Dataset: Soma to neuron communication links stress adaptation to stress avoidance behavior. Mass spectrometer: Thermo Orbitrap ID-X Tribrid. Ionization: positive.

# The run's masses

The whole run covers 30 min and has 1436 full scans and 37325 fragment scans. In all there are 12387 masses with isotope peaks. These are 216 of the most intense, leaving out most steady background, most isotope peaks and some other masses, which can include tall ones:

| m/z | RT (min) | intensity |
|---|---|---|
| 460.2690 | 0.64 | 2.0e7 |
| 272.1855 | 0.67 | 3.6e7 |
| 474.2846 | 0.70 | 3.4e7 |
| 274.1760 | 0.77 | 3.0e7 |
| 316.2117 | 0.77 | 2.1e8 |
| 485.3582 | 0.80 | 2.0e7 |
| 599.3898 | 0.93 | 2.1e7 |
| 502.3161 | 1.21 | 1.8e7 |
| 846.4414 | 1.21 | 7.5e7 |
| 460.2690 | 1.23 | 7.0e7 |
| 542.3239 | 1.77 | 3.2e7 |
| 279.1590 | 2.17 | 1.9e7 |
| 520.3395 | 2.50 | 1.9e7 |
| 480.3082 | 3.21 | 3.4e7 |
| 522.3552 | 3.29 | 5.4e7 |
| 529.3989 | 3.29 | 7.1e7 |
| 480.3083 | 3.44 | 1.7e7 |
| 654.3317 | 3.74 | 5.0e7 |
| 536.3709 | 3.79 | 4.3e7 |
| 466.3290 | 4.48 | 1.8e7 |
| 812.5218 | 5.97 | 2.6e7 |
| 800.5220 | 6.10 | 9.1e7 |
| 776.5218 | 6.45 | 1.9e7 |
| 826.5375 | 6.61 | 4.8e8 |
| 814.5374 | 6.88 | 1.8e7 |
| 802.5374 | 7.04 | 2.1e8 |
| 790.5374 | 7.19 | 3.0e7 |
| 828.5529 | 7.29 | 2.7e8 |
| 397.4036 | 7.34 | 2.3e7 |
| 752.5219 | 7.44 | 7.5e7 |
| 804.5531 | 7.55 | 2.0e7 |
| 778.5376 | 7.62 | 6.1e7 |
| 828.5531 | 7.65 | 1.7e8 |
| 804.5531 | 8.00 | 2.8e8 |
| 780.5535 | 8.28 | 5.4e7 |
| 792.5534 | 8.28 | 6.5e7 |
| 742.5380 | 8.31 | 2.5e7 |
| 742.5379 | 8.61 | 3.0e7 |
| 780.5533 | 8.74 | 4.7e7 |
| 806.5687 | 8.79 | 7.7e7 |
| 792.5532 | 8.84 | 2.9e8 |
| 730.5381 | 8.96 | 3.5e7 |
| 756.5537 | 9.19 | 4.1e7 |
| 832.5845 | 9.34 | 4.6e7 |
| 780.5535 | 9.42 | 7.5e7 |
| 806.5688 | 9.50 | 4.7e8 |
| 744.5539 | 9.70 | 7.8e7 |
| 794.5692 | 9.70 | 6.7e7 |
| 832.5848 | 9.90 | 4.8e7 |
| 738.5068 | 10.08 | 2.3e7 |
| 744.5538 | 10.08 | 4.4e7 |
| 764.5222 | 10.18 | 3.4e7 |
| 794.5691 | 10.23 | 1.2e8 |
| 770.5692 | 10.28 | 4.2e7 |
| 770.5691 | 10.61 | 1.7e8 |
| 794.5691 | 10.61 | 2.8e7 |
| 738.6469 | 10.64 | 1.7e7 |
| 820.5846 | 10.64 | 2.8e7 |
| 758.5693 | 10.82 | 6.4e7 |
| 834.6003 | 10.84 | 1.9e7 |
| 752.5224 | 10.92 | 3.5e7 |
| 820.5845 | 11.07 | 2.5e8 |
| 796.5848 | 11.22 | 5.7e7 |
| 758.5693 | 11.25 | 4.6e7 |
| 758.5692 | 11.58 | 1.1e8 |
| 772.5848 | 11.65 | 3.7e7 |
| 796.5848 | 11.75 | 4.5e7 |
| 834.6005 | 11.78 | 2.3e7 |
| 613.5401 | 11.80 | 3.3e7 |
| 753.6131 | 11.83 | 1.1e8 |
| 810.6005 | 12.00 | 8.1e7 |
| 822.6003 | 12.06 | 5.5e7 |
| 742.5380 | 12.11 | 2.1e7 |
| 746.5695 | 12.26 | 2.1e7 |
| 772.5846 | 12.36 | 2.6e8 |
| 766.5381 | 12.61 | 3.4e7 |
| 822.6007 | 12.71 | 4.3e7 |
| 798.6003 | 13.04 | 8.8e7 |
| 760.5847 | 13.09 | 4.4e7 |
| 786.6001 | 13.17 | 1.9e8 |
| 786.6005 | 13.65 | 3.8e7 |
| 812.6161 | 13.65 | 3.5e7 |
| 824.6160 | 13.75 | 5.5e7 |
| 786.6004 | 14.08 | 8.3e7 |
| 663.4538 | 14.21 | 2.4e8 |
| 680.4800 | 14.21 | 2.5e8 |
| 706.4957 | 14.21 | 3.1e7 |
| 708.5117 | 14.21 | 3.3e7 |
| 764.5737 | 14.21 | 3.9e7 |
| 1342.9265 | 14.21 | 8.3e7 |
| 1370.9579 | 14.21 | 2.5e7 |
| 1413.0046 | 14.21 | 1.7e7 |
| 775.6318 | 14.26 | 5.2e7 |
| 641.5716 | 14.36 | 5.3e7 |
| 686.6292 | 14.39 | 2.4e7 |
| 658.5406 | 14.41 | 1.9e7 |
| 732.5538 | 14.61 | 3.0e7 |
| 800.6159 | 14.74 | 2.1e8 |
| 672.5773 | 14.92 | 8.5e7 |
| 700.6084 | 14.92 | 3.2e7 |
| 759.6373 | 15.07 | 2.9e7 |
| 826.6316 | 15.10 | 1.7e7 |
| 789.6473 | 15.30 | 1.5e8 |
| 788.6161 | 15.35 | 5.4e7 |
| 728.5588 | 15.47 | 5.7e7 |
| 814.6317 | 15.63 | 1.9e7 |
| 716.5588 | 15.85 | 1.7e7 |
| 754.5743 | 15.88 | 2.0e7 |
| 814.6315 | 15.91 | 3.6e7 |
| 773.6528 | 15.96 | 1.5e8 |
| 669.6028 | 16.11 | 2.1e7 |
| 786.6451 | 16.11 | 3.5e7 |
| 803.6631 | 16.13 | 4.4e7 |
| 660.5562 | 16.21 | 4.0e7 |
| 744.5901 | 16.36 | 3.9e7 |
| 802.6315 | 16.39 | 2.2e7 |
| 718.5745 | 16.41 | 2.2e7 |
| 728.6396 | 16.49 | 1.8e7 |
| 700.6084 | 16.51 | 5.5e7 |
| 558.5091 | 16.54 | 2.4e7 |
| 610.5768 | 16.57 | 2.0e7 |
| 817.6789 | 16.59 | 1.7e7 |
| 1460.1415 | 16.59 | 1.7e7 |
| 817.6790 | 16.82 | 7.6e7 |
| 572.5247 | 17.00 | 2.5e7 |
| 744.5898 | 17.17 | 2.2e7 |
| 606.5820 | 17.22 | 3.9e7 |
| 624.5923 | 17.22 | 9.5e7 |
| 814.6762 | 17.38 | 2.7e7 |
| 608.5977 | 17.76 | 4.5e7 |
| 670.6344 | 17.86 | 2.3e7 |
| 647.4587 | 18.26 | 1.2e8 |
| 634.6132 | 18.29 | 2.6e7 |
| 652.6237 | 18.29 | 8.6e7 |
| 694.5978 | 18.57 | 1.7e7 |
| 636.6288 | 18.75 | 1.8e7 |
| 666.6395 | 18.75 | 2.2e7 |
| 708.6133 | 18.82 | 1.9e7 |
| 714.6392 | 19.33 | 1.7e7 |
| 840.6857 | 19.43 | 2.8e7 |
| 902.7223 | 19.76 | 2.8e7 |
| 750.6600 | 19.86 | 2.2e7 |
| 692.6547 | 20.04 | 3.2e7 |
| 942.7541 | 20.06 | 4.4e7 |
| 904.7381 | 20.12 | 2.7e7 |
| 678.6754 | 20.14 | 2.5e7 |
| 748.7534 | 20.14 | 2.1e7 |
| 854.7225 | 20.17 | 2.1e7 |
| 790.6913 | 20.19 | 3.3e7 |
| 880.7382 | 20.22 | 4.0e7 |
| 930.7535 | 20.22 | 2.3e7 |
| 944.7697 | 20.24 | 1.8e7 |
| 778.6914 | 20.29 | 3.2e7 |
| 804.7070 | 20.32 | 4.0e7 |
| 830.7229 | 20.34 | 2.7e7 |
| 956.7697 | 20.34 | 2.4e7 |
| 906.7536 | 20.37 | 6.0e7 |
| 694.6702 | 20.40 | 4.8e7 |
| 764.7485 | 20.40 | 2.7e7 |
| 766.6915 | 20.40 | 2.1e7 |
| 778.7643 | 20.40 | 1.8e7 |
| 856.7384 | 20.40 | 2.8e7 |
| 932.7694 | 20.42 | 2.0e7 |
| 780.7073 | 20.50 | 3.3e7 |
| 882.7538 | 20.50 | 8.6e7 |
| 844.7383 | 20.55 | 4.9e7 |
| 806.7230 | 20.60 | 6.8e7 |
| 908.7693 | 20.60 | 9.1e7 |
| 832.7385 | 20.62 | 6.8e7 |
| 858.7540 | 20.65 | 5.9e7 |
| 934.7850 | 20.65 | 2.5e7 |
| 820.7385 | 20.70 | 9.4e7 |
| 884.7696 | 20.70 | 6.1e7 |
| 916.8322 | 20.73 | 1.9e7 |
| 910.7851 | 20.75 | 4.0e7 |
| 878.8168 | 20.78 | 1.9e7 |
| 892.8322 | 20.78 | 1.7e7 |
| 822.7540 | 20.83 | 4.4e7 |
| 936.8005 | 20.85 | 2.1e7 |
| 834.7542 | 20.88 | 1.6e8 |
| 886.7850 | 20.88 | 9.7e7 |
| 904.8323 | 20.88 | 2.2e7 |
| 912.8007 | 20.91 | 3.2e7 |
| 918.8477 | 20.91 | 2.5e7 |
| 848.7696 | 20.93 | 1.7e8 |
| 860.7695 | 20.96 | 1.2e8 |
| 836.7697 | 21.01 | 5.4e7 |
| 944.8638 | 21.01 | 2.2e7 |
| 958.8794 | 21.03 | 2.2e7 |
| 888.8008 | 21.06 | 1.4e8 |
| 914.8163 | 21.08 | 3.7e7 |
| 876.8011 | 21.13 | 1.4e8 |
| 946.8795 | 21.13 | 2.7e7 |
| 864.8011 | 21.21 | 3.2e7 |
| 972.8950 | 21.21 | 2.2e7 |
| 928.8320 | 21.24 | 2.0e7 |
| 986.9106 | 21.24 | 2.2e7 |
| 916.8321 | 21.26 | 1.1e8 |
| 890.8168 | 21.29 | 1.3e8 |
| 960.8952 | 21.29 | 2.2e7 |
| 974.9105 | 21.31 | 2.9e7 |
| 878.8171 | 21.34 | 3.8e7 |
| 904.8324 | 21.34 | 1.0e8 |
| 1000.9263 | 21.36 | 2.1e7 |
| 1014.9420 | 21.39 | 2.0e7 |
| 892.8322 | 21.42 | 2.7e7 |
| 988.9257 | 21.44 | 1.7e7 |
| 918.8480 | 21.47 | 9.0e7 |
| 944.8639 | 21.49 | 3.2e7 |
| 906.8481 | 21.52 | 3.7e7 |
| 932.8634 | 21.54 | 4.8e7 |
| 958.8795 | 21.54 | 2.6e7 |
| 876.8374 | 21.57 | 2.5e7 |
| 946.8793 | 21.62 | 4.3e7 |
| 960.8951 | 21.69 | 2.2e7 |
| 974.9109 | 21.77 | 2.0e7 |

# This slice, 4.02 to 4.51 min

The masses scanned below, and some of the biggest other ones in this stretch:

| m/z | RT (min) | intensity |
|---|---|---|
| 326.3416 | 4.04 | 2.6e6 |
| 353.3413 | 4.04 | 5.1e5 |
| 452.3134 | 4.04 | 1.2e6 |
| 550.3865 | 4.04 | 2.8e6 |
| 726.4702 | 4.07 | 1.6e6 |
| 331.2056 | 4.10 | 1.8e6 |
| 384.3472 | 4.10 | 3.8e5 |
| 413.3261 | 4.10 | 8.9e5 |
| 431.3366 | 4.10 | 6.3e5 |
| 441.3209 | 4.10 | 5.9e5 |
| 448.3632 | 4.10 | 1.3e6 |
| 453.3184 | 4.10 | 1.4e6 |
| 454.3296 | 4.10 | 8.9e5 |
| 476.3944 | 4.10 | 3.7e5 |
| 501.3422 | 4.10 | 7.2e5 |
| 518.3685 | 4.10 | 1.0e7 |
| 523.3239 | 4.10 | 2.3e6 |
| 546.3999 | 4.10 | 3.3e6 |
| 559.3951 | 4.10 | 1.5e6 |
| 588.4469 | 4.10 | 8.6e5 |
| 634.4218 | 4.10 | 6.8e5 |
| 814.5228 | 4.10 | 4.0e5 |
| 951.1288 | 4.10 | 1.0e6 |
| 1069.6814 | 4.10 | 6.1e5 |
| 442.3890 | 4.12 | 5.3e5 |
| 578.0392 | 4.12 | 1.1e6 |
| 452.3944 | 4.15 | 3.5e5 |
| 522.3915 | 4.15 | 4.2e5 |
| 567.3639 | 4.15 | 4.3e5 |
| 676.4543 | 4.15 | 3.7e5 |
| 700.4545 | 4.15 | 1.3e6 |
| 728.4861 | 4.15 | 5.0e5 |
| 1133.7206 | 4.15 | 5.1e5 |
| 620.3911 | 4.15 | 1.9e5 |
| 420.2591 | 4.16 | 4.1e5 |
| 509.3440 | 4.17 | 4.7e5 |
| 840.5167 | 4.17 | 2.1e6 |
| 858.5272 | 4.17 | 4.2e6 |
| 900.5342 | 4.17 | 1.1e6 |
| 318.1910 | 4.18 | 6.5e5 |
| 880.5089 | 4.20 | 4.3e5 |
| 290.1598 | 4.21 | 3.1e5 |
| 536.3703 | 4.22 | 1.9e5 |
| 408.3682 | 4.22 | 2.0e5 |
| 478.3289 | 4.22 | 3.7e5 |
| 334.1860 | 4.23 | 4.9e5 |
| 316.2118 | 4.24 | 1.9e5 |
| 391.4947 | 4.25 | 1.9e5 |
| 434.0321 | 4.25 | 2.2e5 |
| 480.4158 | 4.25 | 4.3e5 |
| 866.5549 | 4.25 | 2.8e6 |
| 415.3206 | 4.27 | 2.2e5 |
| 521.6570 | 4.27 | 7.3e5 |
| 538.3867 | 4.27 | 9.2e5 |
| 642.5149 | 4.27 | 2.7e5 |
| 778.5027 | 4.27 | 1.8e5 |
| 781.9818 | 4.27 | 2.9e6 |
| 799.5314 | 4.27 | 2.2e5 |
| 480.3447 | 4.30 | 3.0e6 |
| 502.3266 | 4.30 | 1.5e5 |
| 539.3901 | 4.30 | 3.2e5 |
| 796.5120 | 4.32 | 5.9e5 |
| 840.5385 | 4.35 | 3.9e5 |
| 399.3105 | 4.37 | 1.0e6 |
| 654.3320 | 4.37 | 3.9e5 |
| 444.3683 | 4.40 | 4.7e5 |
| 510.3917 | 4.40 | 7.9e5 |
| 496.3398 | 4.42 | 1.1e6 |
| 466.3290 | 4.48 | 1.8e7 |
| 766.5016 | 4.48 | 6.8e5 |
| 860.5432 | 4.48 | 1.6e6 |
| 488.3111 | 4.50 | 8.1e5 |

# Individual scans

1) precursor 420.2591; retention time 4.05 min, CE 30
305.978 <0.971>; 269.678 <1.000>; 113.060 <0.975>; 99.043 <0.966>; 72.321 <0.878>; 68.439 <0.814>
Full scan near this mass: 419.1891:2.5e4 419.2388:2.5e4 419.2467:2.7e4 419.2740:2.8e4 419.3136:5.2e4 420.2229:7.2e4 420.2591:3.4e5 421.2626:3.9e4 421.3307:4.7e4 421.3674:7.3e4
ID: Tentative composition C20H38NO8+. Some main peaks are unassigned, so the spectrum may be mixed.

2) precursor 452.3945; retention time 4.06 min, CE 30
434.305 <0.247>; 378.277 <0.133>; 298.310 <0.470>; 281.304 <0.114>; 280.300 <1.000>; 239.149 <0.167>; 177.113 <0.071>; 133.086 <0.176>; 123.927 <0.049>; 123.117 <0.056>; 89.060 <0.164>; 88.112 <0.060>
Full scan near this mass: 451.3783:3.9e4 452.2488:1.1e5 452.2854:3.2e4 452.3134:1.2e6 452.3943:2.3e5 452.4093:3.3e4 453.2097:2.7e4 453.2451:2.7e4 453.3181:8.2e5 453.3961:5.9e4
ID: Tentative composition C24H54NO6+. The spectrum may be mixed.

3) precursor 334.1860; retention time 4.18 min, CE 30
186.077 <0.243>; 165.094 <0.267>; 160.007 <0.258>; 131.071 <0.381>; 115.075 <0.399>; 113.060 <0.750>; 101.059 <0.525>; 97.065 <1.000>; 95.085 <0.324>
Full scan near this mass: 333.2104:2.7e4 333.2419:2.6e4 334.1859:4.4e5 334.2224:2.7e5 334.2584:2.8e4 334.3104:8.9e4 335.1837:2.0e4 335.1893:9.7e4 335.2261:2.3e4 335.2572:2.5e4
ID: Likely formula C15H24O7 ([M+NH4]+, ion C15H28NO7+).
Peak assignments:
- 95.085 C7H11+
- 97.065 C6H9O+
- 101.059 C5H9O2+
- 113.060 C6H9O2+
- 115.075 C6H11O2+
- 131.071 C6H11O3+

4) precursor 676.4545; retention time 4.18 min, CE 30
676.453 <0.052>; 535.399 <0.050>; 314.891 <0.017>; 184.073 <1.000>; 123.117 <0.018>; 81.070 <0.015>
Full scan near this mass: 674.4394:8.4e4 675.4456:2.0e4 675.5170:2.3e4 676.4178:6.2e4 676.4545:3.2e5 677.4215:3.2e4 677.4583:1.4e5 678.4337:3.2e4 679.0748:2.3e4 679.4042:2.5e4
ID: Tentative composition C35H67NO9P+. Class: Glycerophospholipids.
Peak assignments:
- 184.073 C5H15NO4P+
- 535.399 C32H55O6+
- 676.453 precursor

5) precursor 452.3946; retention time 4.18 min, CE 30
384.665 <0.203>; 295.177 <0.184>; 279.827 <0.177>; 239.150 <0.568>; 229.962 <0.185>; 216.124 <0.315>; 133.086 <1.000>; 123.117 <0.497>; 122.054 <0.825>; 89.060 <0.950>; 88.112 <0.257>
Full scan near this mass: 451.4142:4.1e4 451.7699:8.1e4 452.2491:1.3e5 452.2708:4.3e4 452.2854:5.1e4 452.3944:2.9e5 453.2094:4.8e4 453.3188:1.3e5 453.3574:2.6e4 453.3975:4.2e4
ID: Tentative composition C24H54NO6+. The spectrum may be mixed.
Peak assignments:
- 123.117 C9H15+

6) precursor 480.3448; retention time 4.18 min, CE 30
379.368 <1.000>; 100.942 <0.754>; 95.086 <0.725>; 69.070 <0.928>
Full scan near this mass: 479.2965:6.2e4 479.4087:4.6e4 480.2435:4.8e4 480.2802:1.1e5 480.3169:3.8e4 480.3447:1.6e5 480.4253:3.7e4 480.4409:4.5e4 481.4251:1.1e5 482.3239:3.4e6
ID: Composition C26H51KNO4+; not identified further. This ion alone may not settle the call. The spectrum may be mixed.

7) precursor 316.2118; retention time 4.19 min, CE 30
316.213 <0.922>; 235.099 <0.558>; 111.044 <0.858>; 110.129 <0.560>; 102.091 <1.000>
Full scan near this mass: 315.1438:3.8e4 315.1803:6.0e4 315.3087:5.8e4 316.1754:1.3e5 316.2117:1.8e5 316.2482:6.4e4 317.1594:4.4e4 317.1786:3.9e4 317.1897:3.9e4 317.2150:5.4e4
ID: Tentative composition C16H30NO5+. The spectrum may be mixed.
Peak assignments:
- 102.091 C5H12NO+
- 111.044 C6H7O2+
- 316.213 precursor

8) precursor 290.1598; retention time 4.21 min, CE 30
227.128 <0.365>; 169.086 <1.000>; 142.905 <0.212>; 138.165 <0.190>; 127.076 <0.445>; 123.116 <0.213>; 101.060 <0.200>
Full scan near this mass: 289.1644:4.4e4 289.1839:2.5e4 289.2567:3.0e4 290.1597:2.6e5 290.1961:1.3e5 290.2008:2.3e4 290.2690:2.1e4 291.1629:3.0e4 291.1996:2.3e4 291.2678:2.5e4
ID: Composition C13H24NO6+; not identified further.
Peak assignments:
- 101.060 C5H9O2+
- 123.116 C9H15+
- 127.076 C7H11O2+
- 169.086 C9H13O3+
- 227.128 C12H19O4+

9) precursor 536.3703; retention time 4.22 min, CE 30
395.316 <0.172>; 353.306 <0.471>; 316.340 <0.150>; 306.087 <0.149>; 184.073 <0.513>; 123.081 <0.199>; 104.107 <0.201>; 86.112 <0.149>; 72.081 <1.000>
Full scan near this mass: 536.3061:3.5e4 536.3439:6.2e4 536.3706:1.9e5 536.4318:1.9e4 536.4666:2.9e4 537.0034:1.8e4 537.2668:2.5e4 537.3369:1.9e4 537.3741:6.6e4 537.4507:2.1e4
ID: [M+H]+ of LPC 19:1, C27H54NO7P (rule-based lipid annotation).
Peak assignments:
- 72.081 C4H10N+
- 104.107 C5H14NO+
- 123.081 C8H11O+
- 184.073 C5H15NO4P+

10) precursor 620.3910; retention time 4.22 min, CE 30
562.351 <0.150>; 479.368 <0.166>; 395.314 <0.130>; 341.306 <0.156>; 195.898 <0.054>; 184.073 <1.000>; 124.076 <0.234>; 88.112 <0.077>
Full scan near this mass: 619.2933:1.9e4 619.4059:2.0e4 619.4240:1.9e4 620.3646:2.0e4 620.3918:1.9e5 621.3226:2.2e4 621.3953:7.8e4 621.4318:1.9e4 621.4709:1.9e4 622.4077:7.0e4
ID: Composition C31H59NO9P+; not identified further. Class: Glycerophospholipids.
Peak assignments:
- 88.112 C5H14N+
- 124.076 C7H10NO+
- 184.073 C5H15NO4P+

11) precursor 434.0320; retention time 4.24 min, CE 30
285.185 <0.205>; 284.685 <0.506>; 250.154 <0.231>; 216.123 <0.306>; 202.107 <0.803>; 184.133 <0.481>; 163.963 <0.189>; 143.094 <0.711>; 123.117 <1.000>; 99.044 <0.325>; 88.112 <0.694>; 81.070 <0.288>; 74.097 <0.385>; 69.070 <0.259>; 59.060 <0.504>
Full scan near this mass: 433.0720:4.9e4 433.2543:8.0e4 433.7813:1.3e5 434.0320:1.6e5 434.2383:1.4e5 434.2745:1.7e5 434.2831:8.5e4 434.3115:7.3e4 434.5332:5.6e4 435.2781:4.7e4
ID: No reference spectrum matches. Candidate ion formulas, none certain: C16H18BrN3NaO5+, score 0.10. Fragments with one fitting formula: 123.117 C9H15+, 99.044 C5H7O2+, 88.112 C5H14N+, 74.097 C4H12N+, 59.060 C2H7N2+. The spectrum may be mixed.

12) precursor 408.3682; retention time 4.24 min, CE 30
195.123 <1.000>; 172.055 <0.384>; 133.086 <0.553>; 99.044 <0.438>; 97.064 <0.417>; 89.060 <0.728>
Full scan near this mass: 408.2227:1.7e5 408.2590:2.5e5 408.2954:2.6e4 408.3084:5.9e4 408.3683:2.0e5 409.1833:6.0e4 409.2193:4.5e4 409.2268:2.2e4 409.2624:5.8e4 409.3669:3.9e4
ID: Likely formula C22H46O5 ([M+NH4]+, ion C22H50NO5+). Class: Organooxygen compounds. The spectrum may be mixed.
Chance of each structure for C22H46O5 [M+NH4]+:
- 0.29 2-[2-[2-(2-tetradecoxyethoxy)ethoxy]ethoxy]ethanol, CCCCCCCCCCCCCCOCCOCCOCCOCCO
- 0.03 CCCCCCCCCCCCC(C)OCCOCCOCCOCCO (in silico)
- 0.68 none of these
Peak assignments:
- 97.064 C6H9O+
- 99.044 C5H7O2+
- 195.123 C8H19O5+

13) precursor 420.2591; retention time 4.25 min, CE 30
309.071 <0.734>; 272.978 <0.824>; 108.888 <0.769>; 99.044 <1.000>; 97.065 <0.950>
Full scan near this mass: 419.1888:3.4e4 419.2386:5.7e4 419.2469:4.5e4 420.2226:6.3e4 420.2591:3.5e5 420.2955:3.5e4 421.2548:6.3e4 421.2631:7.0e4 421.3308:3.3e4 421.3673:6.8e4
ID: Tentative composition C20H38NO8+. Some main peaks are unassigned, so the spectrum may be mixed.

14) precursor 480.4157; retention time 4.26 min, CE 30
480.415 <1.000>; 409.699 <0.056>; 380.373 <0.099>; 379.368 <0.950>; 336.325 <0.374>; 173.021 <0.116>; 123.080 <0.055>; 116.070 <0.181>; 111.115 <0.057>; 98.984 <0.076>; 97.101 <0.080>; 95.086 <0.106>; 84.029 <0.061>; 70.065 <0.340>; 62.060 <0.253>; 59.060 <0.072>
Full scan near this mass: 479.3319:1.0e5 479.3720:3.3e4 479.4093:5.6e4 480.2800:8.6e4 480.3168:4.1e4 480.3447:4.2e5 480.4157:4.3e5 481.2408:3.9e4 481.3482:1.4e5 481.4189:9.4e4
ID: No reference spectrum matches. Candidate ion formulas, none certain: C28H54N3O3+, score 0.81. Top candidate: [M+H]+ of C28H53N3O3. Assuming C28H54N3O3+: assigned product ions: 379.368 C24H47N2O+, 336.325 C22H42NO+, 123.080 C8H11O+, 116.070 C5H10NO2+, 97.101 C7H13+, 95.086 C7H11+, 70.065 C4H8N+, 62.060 C2H8NO+, 59.060 C2H7N2+. The spectrum may be mixed.

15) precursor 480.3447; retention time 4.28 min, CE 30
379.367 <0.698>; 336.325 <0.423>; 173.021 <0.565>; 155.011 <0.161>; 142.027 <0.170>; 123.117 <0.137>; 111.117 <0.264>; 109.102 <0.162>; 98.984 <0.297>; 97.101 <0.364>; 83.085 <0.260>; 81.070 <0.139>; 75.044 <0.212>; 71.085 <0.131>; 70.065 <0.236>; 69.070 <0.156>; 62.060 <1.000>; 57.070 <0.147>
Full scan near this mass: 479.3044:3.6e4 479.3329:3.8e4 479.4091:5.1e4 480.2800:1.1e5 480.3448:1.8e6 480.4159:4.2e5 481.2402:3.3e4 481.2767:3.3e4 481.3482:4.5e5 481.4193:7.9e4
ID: Likely the lipid LPE O-19:1 (C24H50NO6P, [M+H]+).
Peak assignments:
- 57.070 C4H9+
- 62.060 C2H8NO+
- 69.070 C5H9+
- 70.065 C4H8N+
- 71.085 C5H11+
- 75.044 C3H7O2+
- 81.070 C6H9+
- 83.085 C6H11+
- 97.101 C7H13+
- 98.984 H4O4P+
- 109.102 C8H13+
- 111.117 C8H15+
- 123.117 C9H15+
- 142.027 C2H9NO4P+
- 155.011 C3H8O5P+
- 173.021 C3H10O6P+
- 336.325 C22H42NO+

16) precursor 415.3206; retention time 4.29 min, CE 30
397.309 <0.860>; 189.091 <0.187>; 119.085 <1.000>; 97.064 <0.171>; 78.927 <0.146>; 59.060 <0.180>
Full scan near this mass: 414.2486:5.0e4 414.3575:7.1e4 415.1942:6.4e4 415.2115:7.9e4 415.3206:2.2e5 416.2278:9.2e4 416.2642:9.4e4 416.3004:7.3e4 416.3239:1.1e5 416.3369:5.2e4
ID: Composition C27H43O3+; not identified further.
Peak assignments:
- 97.064 C6H9O+
- 119.085 C9H11+
- 189.091 C12H13O2+
- 397.309 C27H41O2+

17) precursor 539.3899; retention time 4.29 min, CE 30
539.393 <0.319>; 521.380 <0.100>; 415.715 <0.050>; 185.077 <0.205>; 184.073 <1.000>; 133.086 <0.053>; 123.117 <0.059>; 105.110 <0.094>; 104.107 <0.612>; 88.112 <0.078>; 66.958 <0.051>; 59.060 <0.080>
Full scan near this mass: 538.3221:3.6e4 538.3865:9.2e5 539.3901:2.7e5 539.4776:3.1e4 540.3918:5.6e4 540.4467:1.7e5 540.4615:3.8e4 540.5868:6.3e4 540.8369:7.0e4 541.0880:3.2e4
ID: A weak lead: LPC 19:0, C27H56NO7P, [M+H]+. The selected precursor is its M+1 isotope peak.

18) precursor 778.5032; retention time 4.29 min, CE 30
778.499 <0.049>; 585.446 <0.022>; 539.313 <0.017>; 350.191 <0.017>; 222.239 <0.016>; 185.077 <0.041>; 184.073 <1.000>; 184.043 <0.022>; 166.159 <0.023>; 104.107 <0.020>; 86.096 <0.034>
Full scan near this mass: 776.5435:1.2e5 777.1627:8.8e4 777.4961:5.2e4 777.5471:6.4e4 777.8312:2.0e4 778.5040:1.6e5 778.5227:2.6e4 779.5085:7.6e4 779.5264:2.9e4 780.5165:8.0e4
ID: Tentative composition C43H73NO9P+. This ion alone may not settle the call.
Peak assignments:
- 184.073 C5H15NO4P+
- 778.499 precursor

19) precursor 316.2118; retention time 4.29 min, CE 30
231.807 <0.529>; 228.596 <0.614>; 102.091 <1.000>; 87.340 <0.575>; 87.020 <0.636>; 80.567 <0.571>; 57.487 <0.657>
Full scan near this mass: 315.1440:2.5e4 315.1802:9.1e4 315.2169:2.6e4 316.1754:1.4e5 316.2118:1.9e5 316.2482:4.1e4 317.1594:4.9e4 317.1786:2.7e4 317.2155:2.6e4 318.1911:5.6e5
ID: Tentative composition C16H30NO5+. Some main peaks are unassigned, so the spectrum may be mixed. The spectrum may be mixed.

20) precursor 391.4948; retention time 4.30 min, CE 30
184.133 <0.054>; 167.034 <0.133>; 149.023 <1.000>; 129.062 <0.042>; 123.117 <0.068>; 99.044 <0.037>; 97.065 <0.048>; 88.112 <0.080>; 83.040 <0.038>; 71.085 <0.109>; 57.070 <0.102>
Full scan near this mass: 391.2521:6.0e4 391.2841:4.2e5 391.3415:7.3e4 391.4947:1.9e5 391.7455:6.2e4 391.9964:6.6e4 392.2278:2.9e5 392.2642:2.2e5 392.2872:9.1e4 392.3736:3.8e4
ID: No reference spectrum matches. Formula: undetermined. Fragments with one fitting formula: 123.117 C9H15+, 88.112 C5H14N+, 71.085 C5H11+, 57.070 C4H9+. The spectrum may be mixed.

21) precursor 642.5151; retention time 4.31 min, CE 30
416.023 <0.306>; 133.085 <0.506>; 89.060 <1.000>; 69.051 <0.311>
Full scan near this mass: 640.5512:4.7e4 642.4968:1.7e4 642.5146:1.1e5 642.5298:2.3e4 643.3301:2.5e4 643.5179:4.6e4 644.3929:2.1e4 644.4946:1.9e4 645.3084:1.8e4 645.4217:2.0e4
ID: Likely formula C33H68O10 ([M+NH4]+, ion C33H72NO10+).
Chance of each structure for C33H68O10 [M+NH4]+:
- 0.18 CCCCCCCCCCCCCCCOCCOCCOCCOCCOCCOCCOCCOCCOCCO
- 0.82 none of these
Peak assignments:
- 89.060 C4H9O2+
- 133.085 C6H13O3+

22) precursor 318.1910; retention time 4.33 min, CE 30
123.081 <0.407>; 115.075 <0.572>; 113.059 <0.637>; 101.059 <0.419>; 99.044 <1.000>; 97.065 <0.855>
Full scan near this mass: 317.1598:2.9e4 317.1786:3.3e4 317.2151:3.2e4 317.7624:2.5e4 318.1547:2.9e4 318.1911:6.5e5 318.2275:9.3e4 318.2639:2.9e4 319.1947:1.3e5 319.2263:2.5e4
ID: Tentative composition C15H28NO6+.
Peak assignments:
- 97.065 C6H9O+
- 99.044 C5H7O2+
- 101.059 C5H9O2+
- 113.059 C6H9O2+
- 115.075 C6H11O2+
- 123.081 C8H11O+

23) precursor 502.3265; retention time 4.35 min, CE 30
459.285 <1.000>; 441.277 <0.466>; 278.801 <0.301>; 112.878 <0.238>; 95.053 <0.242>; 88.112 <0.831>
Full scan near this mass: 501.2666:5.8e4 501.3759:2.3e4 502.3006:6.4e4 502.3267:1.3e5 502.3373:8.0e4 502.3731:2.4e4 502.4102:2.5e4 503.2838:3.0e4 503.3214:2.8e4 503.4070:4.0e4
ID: Appears at about the same time as scan 15, and the two masses fit one molecule, C24H50NO6P, as [M+H]+ there and [M+Na]+ here. Likely the lipid LPE O-19:1 (C24H50NO6P, [M+Na]+). This ion alone may not settle the call. The spectrum may be mixed.
Peak assignments:
- 88.112 C5H14N+
- 459.285 C22H45NaO6P+

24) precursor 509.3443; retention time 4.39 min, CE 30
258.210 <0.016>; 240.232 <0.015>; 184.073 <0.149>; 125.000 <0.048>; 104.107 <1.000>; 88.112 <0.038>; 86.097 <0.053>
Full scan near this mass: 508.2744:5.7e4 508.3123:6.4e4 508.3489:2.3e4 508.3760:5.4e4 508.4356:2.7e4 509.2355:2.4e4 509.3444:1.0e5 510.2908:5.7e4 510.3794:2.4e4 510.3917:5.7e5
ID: Tentative composition C27H50NaO7+. This ion alone may not settle the call. Some main peaks are unassigned, so the spectrum may be mixed.

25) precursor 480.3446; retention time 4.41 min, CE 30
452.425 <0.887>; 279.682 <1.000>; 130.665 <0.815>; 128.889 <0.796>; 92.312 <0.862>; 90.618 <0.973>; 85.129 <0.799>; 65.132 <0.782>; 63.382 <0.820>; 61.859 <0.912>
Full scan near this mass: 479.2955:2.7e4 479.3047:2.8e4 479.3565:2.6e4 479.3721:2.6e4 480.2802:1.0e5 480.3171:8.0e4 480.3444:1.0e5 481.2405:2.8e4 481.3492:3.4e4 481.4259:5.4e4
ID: Composition C24H51NO6P+; not identified further. This scan alone may not settle the call. Some main peaks are unassigned, so the spectrum may be mixed. The spectrum may be mixed.

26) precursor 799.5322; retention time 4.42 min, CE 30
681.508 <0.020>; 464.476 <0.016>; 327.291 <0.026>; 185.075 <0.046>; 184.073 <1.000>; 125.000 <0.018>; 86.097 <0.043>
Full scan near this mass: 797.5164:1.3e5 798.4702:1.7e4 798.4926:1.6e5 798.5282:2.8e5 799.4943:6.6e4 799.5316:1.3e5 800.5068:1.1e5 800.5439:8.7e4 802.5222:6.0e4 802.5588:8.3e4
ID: Tentative composition C43H77NO10P+. Class: Glycerophospholipids. The selected precursor is its M+1 isotope peak.

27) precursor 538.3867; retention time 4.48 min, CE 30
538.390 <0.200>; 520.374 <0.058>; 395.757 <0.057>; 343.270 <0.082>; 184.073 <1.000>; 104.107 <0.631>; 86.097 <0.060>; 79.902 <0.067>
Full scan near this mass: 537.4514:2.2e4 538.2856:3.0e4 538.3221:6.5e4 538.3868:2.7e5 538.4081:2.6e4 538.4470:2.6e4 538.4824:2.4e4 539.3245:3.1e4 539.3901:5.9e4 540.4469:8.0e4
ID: Fragments are those of a lysophosphatidylcholine. Mass fits LPC 19:0, C27H56NO7P, as [M+H]+. The spectrum gives chain length, not branching or attachment site.
Peak assignments:
- 86.097 C5H12N+
- 104.107 C5H14NO+
- 184.073 C5H15NO4P+
- 520.374 C27H55NO6P+
- 538.390 precursor

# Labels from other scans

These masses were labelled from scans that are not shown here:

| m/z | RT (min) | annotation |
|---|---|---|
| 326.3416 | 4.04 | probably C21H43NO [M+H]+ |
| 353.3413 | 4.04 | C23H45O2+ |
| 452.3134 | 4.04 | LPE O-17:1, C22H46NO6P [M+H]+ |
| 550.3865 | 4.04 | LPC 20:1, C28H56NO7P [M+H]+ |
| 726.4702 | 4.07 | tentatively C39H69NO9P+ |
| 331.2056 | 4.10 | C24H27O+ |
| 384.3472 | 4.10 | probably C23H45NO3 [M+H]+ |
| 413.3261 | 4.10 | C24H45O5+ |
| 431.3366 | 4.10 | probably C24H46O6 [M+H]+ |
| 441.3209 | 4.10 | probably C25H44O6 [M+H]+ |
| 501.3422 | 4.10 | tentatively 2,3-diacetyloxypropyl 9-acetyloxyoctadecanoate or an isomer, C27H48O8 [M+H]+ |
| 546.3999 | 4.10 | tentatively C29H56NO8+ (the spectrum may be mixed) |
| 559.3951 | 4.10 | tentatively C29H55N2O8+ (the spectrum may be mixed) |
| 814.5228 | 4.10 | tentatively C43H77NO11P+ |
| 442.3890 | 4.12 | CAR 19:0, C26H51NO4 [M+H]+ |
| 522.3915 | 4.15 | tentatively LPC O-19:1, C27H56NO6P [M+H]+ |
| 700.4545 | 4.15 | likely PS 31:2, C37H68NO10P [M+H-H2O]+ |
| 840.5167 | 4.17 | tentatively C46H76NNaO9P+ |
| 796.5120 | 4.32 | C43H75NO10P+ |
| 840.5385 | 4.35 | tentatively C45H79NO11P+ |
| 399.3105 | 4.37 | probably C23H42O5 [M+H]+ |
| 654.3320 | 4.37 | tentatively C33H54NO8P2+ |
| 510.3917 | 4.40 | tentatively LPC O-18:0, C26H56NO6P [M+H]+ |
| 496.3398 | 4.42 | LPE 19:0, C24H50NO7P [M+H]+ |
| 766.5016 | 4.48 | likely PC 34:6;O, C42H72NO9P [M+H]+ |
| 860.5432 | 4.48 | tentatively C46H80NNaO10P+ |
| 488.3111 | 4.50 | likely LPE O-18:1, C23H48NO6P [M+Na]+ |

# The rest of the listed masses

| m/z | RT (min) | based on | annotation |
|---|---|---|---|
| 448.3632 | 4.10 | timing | probably [M+NH4]+ of the molecule that gives 431.3366 (C24H46O6) |
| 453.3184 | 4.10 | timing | probably [M+Na]+ of the molecule that gives 431.3366 (C24H46O6) |
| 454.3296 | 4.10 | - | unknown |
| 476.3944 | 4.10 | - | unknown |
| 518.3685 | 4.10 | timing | probably [M+NH4]+ of the molecule that gives 501.3422 (C27H48O8) |
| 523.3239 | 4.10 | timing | probably [M+Na]+ of the molecule that gives 501.3422 (C27H48O8) |
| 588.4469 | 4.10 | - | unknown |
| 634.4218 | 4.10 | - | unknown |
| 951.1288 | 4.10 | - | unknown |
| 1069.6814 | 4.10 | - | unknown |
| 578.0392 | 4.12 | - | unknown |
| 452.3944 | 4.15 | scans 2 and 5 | tentatively C24H54NO6+ (the spectrum may be mixed) |
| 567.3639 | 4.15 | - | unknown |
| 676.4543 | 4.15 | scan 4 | tentatively C35H67NO9P+ |
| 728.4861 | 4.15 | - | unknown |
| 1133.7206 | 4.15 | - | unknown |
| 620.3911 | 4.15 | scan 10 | C31H59NO9P+ |
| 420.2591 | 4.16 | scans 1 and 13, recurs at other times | tentatively C20H38NO8+ (the spectrum may be mixed) (perhaps background, or a peak's tail) |
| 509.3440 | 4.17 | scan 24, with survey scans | probably an isotope peak of 508.3394, and not the ion that its scan alone suggests |
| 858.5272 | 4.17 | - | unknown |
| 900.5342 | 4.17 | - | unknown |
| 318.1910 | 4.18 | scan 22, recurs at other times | tentatively C15H28NO6+ (perhaps background, or a peak's tail) |
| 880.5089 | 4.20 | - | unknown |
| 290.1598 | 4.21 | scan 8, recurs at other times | C13H24NO6+ (perhaps background, or a peak's tail) |
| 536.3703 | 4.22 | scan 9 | LPC 19:1, C27H54NO7P [M+H]+ |
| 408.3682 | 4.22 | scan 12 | probably C22H46O5 [M+NH4]+ (the spectrum may be mixed) |
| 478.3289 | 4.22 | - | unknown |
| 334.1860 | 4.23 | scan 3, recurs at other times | probably C15H24O7 [M+NH4]+ (perhaps background, or a peak's tail) |
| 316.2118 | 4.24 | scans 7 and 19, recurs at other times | tentatively C16H30NO5+ (the spectrum may be mixed) (perhaps background, or a peak's tail) |
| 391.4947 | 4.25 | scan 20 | unknown |
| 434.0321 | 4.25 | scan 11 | unknown |
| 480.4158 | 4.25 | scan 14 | unknown |
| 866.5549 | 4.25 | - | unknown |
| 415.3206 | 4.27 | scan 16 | C27H43O3+ |
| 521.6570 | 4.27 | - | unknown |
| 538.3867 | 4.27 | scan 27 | LPC 19:0, C27H56NO7P [M+H]+ |
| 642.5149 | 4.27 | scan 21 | probably C33H68O10 [M+NH4]+ |
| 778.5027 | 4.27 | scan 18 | tentatively C43H73NO9P+ |
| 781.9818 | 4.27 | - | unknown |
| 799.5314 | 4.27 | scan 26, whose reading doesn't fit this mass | unknown |
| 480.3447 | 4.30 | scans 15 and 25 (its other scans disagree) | likely LPE O-19:1, C24H50NO6P [M+H]+ |
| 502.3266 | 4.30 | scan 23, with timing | probably [M+Na]+ of the molecule that gives 480.3447 (likely LPE O-19:1) |
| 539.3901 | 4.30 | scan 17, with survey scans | probably an isotope peak of 538.3867 |
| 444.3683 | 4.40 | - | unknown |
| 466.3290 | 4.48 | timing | probably [M+H]+ of the molecule that gives 488.3111 (likely LPE O-18:1) |

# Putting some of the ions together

- At 4.10 min, 3 masses probably come from one molecule, tentatively 2,3-diacetyloxypropyl 9-acetyloxyoctadecanoate or an isomer (C27H48O8): 501.3422 [M+H]+, 523.3239 [M+Na]+ and 518.3685 [M+NH4]+.
- At 4.10 min, 3 masses probably come from one molecule, C24H46O6: 431.3366 [M+H]+, 453.3184 [M+Na]+ and 448.3632 [M+NH4]+.
- At 4.30 min, 2 masses probably come from one molecule, likely LPE O-19:1 (C24H50NO6P): 480.3447 [M+H]+ and 502.3266 [M+Na]+.
- At 4.50 min, 2 masses probably come from one molecule, likely LPE O-18:1 (C23H48NO6P): 488.3111 [M+Na]+ and 466.3290 [M+H]+.